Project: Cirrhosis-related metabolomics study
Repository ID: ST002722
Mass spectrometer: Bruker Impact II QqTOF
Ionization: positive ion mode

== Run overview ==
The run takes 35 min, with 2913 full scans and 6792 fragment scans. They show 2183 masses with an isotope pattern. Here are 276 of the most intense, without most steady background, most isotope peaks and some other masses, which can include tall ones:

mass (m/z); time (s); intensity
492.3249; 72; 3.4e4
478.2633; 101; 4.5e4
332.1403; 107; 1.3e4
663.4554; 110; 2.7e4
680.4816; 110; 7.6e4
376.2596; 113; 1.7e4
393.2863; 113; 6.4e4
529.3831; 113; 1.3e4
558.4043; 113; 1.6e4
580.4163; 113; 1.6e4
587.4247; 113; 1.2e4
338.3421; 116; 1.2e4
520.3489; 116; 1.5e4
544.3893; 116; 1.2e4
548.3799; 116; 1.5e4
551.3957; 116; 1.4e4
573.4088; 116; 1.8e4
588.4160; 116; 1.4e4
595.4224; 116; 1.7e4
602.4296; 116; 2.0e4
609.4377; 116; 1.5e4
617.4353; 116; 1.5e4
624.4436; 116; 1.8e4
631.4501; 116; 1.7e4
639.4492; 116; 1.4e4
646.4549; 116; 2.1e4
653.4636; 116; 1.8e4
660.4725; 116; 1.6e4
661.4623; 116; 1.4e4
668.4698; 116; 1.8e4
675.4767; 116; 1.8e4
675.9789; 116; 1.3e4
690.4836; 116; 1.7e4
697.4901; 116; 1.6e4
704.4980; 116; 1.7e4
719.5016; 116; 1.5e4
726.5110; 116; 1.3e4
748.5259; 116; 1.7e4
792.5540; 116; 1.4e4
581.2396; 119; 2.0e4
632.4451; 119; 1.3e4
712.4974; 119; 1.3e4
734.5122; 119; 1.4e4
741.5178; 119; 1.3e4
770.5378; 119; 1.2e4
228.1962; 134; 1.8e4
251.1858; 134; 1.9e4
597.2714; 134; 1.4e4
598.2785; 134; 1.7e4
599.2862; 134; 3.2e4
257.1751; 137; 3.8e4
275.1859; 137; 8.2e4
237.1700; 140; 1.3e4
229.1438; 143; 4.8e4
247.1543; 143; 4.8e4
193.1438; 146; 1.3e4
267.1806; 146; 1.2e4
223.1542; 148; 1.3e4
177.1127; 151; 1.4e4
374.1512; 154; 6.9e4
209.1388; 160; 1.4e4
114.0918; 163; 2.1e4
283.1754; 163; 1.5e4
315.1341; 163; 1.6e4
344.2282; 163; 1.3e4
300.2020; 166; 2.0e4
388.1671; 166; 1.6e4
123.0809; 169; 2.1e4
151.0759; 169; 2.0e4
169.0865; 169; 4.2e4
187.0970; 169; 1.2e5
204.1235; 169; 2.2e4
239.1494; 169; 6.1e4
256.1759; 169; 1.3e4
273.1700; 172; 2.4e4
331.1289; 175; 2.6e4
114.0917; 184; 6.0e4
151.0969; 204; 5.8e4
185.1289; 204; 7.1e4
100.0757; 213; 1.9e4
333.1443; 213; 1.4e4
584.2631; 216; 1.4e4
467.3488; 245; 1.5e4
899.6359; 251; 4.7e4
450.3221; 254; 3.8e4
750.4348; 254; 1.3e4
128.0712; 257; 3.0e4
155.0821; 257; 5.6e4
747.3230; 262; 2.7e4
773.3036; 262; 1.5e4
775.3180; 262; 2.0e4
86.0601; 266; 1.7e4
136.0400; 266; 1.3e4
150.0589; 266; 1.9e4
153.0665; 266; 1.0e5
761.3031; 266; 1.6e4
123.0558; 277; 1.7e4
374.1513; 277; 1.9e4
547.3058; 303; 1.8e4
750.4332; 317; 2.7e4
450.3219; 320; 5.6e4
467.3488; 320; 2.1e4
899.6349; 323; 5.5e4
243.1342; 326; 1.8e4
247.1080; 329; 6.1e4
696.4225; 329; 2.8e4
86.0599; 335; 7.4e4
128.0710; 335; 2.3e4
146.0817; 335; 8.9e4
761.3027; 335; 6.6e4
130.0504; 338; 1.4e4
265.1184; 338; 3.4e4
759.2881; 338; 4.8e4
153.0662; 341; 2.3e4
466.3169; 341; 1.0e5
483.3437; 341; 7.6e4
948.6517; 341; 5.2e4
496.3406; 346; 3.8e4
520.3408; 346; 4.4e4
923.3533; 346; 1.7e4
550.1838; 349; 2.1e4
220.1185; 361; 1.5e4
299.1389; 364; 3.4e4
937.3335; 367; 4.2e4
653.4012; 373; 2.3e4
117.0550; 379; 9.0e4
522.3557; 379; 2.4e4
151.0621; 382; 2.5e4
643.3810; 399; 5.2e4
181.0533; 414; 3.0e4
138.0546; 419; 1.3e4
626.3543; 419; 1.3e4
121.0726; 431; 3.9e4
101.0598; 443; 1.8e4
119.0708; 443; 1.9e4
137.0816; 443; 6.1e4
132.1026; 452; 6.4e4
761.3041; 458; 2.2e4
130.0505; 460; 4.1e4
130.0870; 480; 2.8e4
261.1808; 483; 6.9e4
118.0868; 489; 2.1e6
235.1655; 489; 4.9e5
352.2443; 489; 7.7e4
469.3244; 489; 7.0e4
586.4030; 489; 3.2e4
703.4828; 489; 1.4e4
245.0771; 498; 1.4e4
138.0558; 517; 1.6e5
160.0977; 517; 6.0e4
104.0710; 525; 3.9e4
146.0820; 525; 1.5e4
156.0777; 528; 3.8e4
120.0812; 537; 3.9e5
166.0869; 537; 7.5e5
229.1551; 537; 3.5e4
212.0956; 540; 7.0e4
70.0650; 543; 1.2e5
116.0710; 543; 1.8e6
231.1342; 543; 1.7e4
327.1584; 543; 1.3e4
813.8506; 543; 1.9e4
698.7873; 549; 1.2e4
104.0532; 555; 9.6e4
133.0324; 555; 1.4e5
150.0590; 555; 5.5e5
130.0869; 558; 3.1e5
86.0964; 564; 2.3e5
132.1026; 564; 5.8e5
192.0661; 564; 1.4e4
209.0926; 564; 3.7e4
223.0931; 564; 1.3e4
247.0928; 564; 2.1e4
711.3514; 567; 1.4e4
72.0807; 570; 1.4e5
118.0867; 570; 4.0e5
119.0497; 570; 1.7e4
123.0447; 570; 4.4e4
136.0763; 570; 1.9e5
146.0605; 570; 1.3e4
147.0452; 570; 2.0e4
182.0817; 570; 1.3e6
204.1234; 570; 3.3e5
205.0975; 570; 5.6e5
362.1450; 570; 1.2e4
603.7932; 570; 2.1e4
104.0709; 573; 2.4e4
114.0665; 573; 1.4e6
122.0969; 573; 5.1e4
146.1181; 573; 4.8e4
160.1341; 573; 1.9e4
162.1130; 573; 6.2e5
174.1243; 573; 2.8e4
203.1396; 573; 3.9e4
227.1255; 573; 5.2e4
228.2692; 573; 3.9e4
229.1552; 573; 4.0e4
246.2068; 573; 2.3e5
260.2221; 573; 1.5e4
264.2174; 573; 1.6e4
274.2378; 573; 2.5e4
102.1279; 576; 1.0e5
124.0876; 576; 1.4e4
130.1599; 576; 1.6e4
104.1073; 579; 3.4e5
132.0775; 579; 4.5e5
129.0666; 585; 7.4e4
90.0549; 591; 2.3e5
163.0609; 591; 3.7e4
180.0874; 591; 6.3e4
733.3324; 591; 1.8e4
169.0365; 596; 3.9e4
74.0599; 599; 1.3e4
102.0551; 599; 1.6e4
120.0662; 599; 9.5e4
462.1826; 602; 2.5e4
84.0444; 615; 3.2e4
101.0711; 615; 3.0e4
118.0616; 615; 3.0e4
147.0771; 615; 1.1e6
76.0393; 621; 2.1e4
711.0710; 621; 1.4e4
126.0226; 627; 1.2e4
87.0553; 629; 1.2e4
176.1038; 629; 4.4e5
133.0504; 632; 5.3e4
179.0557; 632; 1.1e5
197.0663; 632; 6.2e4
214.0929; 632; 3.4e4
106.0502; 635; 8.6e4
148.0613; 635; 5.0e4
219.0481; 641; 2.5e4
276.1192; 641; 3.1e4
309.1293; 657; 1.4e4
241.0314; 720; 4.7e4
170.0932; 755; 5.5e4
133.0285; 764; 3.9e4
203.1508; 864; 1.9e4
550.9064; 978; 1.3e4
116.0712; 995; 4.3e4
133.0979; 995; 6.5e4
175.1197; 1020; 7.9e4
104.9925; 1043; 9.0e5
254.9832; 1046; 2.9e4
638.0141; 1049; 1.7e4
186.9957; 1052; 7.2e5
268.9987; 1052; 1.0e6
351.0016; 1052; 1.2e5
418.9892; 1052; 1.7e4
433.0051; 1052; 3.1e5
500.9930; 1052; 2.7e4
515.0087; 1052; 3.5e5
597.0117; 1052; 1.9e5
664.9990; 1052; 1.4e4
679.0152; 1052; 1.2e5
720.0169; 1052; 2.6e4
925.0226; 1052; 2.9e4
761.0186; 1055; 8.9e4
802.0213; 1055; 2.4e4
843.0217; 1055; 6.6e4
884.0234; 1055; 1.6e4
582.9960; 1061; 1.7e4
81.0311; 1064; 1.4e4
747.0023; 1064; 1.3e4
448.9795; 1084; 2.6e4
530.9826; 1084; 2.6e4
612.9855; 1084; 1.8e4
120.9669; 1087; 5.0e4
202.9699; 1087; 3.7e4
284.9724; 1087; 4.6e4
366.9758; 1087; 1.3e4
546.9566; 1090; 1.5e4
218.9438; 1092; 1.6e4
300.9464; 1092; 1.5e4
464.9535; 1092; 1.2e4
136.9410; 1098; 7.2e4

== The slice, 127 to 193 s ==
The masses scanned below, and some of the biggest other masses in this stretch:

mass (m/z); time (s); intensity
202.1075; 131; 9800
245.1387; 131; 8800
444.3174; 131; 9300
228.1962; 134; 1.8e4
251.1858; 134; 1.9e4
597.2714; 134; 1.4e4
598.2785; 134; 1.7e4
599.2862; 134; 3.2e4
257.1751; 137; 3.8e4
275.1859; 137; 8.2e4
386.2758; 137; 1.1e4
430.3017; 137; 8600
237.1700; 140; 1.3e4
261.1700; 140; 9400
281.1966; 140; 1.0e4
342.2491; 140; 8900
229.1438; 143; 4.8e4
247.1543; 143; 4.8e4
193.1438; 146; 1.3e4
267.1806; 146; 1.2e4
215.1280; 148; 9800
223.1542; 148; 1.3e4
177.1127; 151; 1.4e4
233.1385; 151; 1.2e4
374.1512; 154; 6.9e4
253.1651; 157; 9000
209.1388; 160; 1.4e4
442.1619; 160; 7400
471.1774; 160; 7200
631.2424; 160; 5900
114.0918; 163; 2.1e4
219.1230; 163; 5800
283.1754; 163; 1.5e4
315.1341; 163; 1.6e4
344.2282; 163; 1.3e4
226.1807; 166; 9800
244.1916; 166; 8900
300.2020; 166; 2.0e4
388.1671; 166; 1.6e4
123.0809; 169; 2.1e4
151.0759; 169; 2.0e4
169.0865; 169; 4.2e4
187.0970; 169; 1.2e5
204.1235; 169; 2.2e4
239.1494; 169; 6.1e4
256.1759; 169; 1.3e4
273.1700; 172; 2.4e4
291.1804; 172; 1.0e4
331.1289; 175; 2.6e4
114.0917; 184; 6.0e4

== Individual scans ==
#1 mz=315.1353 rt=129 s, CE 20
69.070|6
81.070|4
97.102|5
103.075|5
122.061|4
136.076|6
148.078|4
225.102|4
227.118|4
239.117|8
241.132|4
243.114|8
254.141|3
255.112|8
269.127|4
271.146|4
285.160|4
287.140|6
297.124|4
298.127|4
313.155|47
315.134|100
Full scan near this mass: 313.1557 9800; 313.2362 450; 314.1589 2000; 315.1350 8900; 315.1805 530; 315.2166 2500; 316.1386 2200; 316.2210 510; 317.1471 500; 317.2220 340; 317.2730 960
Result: Tentative composition C17H19N2O4+. The call may need more than this one scan. Confidence 0.81.
Peaks: 69.070 C5H9+ | 81.070 C6H9+ | 97.102 C7H13+ | 103.075 C5H11O2+ | 122.061 C7H8NO+ | 136.076 C8H10NO+ | 148.078 C9H10NO+ | 225.102 C14H13N2O+ loss of C3H6O3 | 227.118 C14H15N2O+ loss of C3H4O3 | 239.117 C15H15N2O+ loss of C2H4O3 | 243.114 C14H15N2O2+ loss of C3H4O2 | 255.112 C15H15N2O2+ loss of C2H4O2 | 269.127 C16H17N2O2+ loss of CH2O2 | 271.146 C16H19N2O2+ loss of CO2 | 287.140 C16H19N2O3+ loss of CO | 297.124 C17H17N2O3+ loss of H2O | 315.134 C17H19N2O4+ (precursor)

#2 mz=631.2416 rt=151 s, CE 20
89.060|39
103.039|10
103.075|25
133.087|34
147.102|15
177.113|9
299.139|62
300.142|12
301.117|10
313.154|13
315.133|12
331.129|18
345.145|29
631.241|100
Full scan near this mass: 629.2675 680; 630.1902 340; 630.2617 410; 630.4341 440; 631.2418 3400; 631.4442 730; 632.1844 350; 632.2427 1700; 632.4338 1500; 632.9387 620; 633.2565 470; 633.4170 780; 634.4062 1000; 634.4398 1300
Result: By mass alone: 103.039 C4H7O3+, 89.060 C4H9O2+.

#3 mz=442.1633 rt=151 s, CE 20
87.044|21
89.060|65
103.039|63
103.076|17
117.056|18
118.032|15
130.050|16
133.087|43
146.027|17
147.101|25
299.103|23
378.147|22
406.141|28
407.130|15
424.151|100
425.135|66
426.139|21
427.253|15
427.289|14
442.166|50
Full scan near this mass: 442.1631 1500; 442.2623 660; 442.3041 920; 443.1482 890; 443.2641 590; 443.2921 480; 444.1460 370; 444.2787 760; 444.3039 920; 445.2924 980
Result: Formula candidates: C20H29NO8P+, score 0.41; C19H28N3O7S+, score 0.36; C25H25NNaO5+, score 0.21. Mass differences fit NH3 to 425.135, H2O to 424.151. By mass alone: 130.050 C5H8NO3+, 103.039 C4H7O3+, 89.060 C4H9O2+, 87.044 C4H7O2+. The spectrum may be mixed.

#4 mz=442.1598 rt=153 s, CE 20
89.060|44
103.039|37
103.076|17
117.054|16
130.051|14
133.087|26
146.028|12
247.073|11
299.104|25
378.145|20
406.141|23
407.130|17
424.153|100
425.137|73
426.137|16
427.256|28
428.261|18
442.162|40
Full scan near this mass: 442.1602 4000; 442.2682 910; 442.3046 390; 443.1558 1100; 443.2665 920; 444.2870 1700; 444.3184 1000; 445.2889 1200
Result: Formula candidates: C20H23F3N3O5+, score 0.46. Mass differences fit NH3 to 425.137, 2 H2O to 406.141, CH2O2 + H2O to 378.145. By mass alone: 117.054 C5H9O3+, 103.039 C4H7O3+, 89.060 C4H9O2+.

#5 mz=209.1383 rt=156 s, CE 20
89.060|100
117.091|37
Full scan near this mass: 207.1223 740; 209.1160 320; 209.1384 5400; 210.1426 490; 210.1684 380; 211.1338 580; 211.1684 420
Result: Tentative composition C9H21O5+. Confidence 0.81.
Peaks: 89.060 C4H9O2+ | 117.091 C6H13O2+ loss of C3H8O3

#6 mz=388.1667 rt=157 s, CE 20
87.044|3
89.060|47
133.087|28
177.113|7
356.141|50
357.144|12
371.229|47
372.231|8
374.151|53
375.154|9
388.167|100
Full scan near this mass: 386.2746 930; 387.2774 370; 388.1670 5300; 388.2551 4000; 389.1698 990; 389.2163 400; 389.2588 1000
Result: Mass differences fit CH4O to 356.141. By mass alone: 89.060 C4H9O2+, 87.044 C4H7O2+.

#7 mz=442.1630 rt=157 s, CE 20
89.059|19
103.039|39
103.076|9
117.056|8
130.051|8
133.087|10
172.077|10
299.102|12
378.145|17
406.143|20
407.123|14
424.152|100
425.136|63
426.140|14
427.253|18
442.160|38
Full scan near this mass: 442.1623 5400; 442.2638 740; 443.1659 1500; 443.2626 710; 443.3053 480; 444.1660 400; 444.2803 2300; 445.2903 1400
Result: Formula candidates: C22H24N3O7+, score 0.62. If right, neutral C22H23N3O7, [M+H]+. Under C22H24N3O7+: assigned ions: 425.136 C22H21N2O7+, 424.152 C22H22N3O6+, 407.123 C22H19N2O6+, 406.143 C22H20N3O5+, 378.145 C21H20N3O4+, 299.102 C16H15N2O4+, 172.077 C11H10NO+, 133.087 C6H13O3+, 130.051 C5H8NO3+, 117.056 C5H9O3+, 103.076 C5H11O2+, 103.039 C4H7O3+, 89.059 C4H9O2+. Mass differences fit NH3 to 425.136, H2O to 424.152, 2 H2O to 406.143, CH2O2 + H2O to 378.145.

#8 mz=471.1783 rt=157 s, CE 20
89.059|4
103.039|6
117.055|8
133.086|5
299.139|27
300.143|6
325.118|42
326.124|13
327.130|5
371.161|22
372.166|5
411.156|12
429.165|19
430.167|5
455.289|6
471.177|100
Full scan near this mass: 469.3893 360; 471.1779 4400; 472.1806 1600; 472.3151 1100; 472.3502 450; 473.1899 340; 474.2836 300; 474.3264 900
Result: Formula candidates: C24H27N2O8+, score 0.09. Mass differences fit C2H2O to 429.165, C2H4O2 to 411.156, C6H10O4 to 325.118. By mass alone: 117.055 C5H9O3+, 103.039 C4H7O3+, 89.059 C4H9O2+.

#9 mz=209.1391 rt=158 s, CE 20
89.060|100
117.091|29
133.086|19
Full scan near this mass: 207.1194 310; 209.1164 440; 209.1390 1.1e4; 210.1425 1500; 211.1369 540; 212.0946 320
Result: The ion is C9H21O5+. Confidence 0.99.
Ranked candidates for C9H20O5 [M+H]+: 11% COCCOCCOCCOCCO | 89% something else
Peaks: 89.060 C4H9O2+ | 117.091 C6H13O2+ loss of C3H8O3 | 133.086 C6H13O3+ loss of C3H8O2

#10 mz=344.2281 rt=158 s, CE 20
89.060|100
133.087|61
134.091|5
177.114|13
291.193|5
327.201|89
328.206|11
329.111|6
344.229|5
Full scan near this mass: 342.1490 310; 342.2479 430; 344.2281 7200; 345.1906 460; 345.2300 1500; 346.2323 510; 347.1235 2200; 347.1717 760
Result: [M+NH4]+ of C14H30O8: heptaethylene glycol, OCCOCCOCCOCCOCCOCCOCCO. Confidence 0.95. Class: Organooxygen compounds.
Ranked candidates for C14H30O8 [M+NH4]+: 95% heptaethylene glycol, OCCOCCOCCOCCOCCOCCOCCO | 5% something else
Peaks: 89.060 C4H9O2+ | 133.087 C6H13O3+ | 177.114 C8H17O4+ | 327.201 C14H31O8+ loss of NH3 | 344.229 C14H34NO8+ (precursor)

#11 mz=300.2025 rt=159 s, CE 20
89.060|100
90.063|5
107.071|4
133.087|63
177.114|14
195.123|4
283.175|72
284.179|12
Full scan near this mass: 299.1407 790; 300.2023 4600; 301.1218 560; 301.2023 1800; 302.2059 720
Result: [M+NH4]+ of C12H26O7: Hexaethylene glycol, OCCOCCOCCOCCOCCOCCO. Confidence 0.94. Class: Organooxygen compounds.
Ranked candidates for C12H26O7 [M+NH4]+: 94% Hexaethylene glycol, OCCOCCOCCOCCOCCOCCO | 6% something else
Peaks: 89.060 C4H9O2+ | 107.071 C4H11O3+ | 133.087 C6H13O3+ | 195.123 C8H19O5+ | 283.175 C12H27O7+ loss of NH3

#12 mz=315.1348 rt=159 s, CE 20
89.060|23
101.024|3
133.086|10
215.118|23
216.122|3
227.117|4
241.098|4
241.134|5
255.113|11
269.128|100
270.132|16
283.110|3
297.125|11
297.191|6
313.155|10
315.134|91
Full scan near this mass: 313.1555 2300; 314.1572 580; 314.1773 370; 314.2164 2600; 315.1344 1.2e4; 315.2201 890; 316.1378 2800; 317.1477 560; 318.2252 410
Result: Tentative composition C17H19N2O4+. The call may need more than this one scan. Confidence 0.84.
Peaks: 215.118 C13H15N2O+ | 241.134 C15H17N2O+ loss of C2H2O3 | 255.113 C15H15N2O2+ loss of C2H4O2 | 269.128 C16H17N2O2+ loss of CH2O2 | 297.125 C17H17N2O3+ loss of H2O | 315.134 C17H19N2O4+ (precursor)

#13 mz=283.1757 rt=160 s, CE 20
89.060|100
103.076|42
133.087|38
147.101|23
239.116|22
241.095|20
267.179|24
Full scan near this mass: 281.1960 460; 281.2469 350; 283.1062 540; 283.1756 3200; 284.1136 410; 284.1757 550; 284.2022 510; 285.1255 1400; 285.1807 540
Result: Elutes with scan 11, and together they fit one molecule, C12H26O7, as [M+NH4]+ there and [M+H]+ here. [M+H]+ of C12H26O7, probably Hexaethylene glycol, OCCOCCOCCOCCOCCOCCO. Confidence 0.73. Class: Organooxygen compounds.
Ranked candidates for C12H26O7 [M+H]+: 73% Hexaethylene glycol, OCCOCCOCCOCCOCCOCCO | 12% COCCOCCOCCOCCOCCOCO | 15% something else
Peaks: 89.060 C4H9O2+ | 103.076 C5H11O2+ | 133.087 C6H13O3+ | 147.101 C7H15O3+

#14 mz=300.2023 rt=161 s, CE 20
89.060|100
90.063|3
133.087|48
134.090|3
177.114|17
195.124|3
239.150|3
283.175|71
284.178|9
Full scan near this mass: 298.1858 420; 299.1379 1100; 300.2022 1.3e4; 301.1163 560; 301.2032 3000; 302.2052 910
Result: [M+NH4]+ of C12H26O7: Hexaethylene glycol, OCCOCCOCCOCCOCCOCCO. Confidence 0.94. Class: Organooxygen compounds.
Ranked candidates for C12H26O7 [M+NH4]+: 94% Hexaethylene glycol, OCCOCCOCCOCCOCCOCCO | 6% something else
Peaks: 89.060 C4H9O2+ | 133.087 C6H13O3+ | 283.175 C12H27O7+ loss of NH3

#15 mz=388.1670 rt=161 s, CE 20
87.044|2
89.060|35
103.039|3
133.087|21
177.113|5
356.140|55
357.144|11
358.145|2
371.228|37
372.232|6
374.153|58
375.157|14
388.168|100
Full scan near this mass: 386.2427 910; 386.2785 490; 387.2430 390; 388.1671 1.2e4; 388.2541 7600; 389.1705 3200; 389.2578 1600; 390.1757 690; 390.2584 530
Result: Mass differences fit CH4O to 356.140. By mass alone: 103.039 C4H7O3+, 89.060 C4H9O2+.

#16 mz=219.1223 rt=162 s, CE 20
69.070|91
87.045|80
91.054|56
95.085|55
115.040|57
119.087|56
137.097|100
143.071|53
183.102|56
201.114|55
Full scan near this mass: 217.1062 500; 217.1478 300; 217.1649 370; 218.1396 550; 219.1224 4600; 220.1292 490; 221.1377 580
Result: Tentative composition C10H19O5+. Confidence 0.70.
Ranked candidates for C10H18O5 [M+H]+: 45% neopentyl glycol glutarate, CC(C)(CO)COC(=O)CCCC(=O)O | 5% 5-(5-hydroxypentoxy)-5-oxopentanoic acid, O=C(O)CCCC(=O)OCCCCCO | 50% something else
Peaks: 69.070 C5H9+ | 87.045 C4H7O2+ | 91.054 C7H7+ | 95.085 C7H11+ | 115.040 C5H7O3+ | 119.087 C9H11+ | 137.097 C9H13O+ | 143.071 C7H11O3+ loss of C3H8O2 | 183.102 C10H15O3+ loss of 2 H2O | 201.114 C10H17O4+ loss of H2O

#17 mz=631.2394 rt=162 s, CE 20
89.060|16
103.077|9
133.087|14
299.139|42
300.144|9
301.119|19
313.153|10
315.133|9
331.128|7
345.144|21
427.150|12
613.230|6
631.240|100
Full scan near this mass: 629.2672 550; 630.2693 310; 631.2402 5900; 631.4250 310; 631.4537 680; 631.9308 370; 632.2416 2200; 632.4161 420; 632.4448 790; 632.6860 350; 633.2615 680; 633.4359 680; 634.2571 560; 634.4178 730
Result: Formula candidates: C25H44O16P+, score 0.39. Mass differences fit H2O to 613.230. By mass alone: 103.077 C5H11O2+, 89.060 C4H9O2+.

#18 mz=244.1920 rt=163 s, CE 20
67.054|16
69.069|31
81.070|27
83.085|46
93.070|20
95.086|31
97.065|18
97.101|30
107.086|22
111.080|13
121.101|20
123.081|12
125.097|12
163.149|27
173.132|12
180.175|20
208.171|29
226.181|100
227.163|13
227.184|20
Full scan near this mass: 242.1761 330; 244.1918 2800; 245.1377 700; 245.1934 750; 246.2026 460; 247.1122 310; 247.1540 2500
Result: The ion is C13H26NO3+. A better scan would help confirm this. Confidence 0.95.
Peaks: 67.054 C5H7+ | 69.069 C5H9+ | 81.070 C6H9+ | 83.085 C6H11+ | 93.070 C7H9+ | 95.086 C7H11+ | 97.065 C6H9O+ | 97.101 C7H13+ | 107.086 C8H11+ | 111.080 C7H11O+ | 121.101 C9H13+ | 123.081 C8H11O+ | 125.097 C8H13O+ | 163.149 C12H19+ | 173.132 C13H17+ | 180.175 C12H22N+ loss of CH2O2 + H2O | 208.171 C13H22NO+ loss of 2 H2O | 226.181 C13H24NO2+ loss of H2O

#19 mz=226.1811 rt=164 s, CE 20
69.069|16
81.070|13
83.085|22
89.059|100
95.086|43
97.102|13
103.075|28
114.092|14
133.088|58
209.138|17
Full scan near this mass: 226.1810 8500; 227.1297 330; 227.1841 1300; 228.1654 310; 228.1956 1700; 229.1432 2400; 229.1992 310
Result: Appears at about the same time as scan 18, which has this ion among its fragments, so it may be a piece broken off in the ion source. Without that clue: Tentative composition C13H24NO2+. Confidence 0.69.
Peaks: 69.069 C5H9+ | 81.070 C6H9+ | 83.085 C6H11+ | 95.086 C7H11+ | 97.102 C7H13+ | 103.075 C5H11O2+ | 114.092 C6H12NO+

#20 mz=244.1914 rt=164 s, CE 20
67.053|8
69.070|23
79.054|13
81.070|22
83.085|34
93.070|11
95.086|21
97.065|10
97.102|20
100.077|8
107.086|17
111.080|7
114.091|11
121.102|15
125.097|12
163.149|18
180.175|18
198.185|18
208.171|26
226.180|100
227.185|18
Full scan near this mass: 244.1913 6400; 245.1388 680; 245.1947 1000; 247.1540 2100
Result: The ion is C13H26NO3+. Confidence 1.00. Class: Fatty Acyls.
Peaks: 67.053 C5H7+ | 69.070 C5H9+ | 79.054 C6H7+ | 81.070 C6H9+ | 83.085 C6H11+ | 93.070 C7H9+ | 95.086 C7H11+ | 97.065 C6H9O+ | 97.102 C7H13+ | 100.077 C5H10NO+ | 107.086 C8H11+ | 111.080 C7H11O+ | 114.091 C6H12NO+ | 121.102 C9H13+ | 125.097 C8H13O+ | 163.149 C12H19+ | 180.175 C12H22N+ loss of CH2O2 + H2O | 198.185 C12H24NO+ loss of CH2O2 | 208.171 C13H22NO+ loss of 2 H2O | 226.180 C13H24NO2+ loss of H2O

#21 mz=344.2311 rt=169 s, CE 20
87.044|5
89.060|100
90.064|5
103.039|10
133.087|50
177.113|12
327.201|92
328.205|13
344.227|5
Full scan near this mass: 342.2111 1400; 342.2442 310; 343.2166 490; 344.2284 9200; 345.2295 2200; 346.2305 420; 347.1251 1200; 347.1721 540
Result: [M+NH4]+ of C14H30O8: heptaethylene glycol, OCCOCCOCCOCCOCCOCCOCCO. Confidence 0.95. Class: Organooxygen compounds.
Ranked candidates for C14H30O8 [M+NH4]+: 95% heptaethylene glycol, OCCOCCOCCOCCOCCOCCOCCO | 5% something else
Peaks: 87.044 C4H7O2+ | 89.060 C4H9O2+ | 103.039 C4H7O3+ | 133.087 C6H13O3+ | 177.113 C8H17O4+ | 327.201 C14H31O8+ loss of NH3 | 344.227 C14H34NO8+ (precursor)

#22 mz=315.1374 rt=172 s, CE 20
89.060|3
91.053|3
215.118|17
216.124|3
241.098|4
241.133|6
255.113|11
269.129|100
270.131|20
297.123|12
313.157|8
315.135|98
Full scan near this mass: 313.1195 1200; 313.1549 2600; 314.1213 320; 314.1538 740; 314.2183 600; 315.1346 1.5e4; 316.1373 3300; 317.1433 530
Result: Formula candidates: C17H19N2O4+, score 0.44.

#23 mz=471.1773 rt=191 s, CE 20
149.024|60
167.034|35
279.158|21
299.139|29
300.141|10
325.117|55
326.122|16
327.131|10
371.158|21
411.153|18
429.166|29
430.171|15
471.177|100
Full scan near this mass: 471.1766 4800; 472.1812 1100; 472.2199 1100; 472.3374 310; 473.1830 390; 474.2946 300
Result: Formula candidates: C24H27N2O8+, score 0.16. Mass differences fit C2H2O to 429.166, C6H10O4 to 325.117.

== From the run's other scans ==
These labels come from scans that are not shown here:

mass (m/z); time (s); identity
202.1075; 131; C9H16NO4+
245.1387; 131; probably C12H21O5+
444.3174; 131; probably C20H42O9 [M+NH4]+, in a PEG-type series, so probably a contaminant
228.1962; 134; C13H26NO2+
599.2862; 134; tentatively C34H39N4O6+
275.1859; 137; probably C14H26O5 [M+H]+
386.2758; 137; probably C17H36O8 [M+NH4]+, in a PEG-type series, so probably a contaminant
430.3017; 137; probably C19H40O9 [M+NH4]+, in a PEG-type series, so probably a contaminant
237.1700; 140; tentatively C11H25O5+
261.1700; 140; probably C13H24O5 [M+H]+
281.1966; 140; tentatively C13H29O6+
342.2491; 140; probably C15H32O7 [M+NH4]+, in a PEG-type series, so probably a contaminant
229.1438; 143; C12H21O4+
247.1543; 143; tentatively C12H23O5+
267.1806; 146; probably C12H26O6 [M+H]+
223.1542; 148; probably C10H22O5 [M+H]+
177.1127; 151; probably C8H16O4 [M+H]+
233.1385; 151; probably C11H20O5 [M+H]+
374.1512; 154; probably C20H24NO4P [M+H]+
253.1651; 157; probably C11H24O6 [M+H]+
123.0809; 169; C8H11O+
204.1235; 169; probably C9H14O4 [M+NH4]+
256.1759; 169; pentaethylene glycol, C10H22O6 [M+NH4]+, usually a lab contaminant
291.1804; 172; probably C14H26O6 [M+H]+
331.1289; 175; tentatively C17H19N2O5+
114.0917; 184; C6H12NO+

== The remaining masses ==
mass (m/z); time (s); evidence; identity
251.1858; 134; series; probably an ethoxylated polymer, in a series 44.026 Da apart in neutral mass
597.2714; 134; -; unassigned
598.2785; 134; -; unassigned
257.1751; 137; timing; probably [M+H-H2O]+ of the molecule that gives 275.1859 (C14H26O5)
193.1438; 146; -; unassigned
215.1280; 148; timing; probably [M+H-H2O]+ of the molecule that gives 233.1385 (C11H20O5)
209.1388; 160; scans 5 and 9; tentatively C9H21O5+
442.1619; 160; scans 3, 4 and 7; unassigned
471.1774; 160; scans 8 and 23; unassigned
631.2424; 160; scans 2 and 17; unassigned
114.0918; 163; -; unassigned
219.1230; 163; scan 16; tentatively C10H19O5+
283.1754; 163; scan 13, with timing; probably [M+H]+ of the molecule that gives 300.2020 (Hexaethylene glycol), usually a lab contaminant
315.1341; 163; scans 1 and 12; tentatively C17H19N2O4+
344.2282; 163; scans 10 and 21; heptaethylene glycol, C14H30O8 [M+NH4]+, usually a lab contaminant
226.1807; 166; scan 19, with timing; C13H24NO2+, probably an in-source fragment of the molecule that gives 244.1916 (C13H26NO3+)
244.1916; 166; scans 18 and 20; probably C13H26NO3+
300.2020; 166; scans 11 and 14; Hexaethylene glycol, C12H26O7 [M+NH4]+, usually a lab contaminant
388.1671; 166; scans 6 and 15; unassigned
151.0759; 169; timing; probably [M+H-2H2O]+ of the molecule that gives 204.1235 (C9H14O4)
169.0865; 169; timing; probably [M+H-H2O]+ of the molecule that gives 204.1235 (C9H14O4)
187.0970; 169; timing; probably [M+H]+ of the molecule that gives 204.1235 (C9H14O4)
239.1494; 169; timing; probably [M+H]+ of the molecule that gives 256.1759 (pentaethylene glycol), usually a lab contaminant
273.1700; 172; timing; probably [M+H-H2O]+ of the molecule that gives 291.1804 (C14H26O6)

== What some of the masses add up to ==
- At 137 s, 2 masses probably come from one molecule, C14H26O5: 275.1859 [M+H]+ and 257.1751 [M+H-H2O]+.
- At 151 s, 2 masses probably come from one molecule, C11H20O5: 233.1385 [M+H]+ and 215.1280 [M+H-H2O]+.
- At 166 s, 2 masses probably come from one molecule, Hexaethylene glycol (C12H26O7), usually a lab contaminant: 300.2020 [M+NH4]+ and 283.1754 [M+H]+.
- At 169 s, 2 masses probably come from one molecule, pentaethylene glycol (C10H22O6), usually a lab contaminant: 256.1759 [M+NH4]+ and 239.1494 [M+H]+.
- At 169 s, 4 masses probably come from one molecule, C9H14O4: 204.1235 [M+NH4]+, 187.0970 [M+H]+, 169.0865 [M+H-H2O]+ and 151.0759 [M+H-2H2O]+.
- At 172 s, 2 masses probably come from one molecule, C14H26O6: 291.1804 [M+H]+ and 273.1700 [M+H-H2O]+.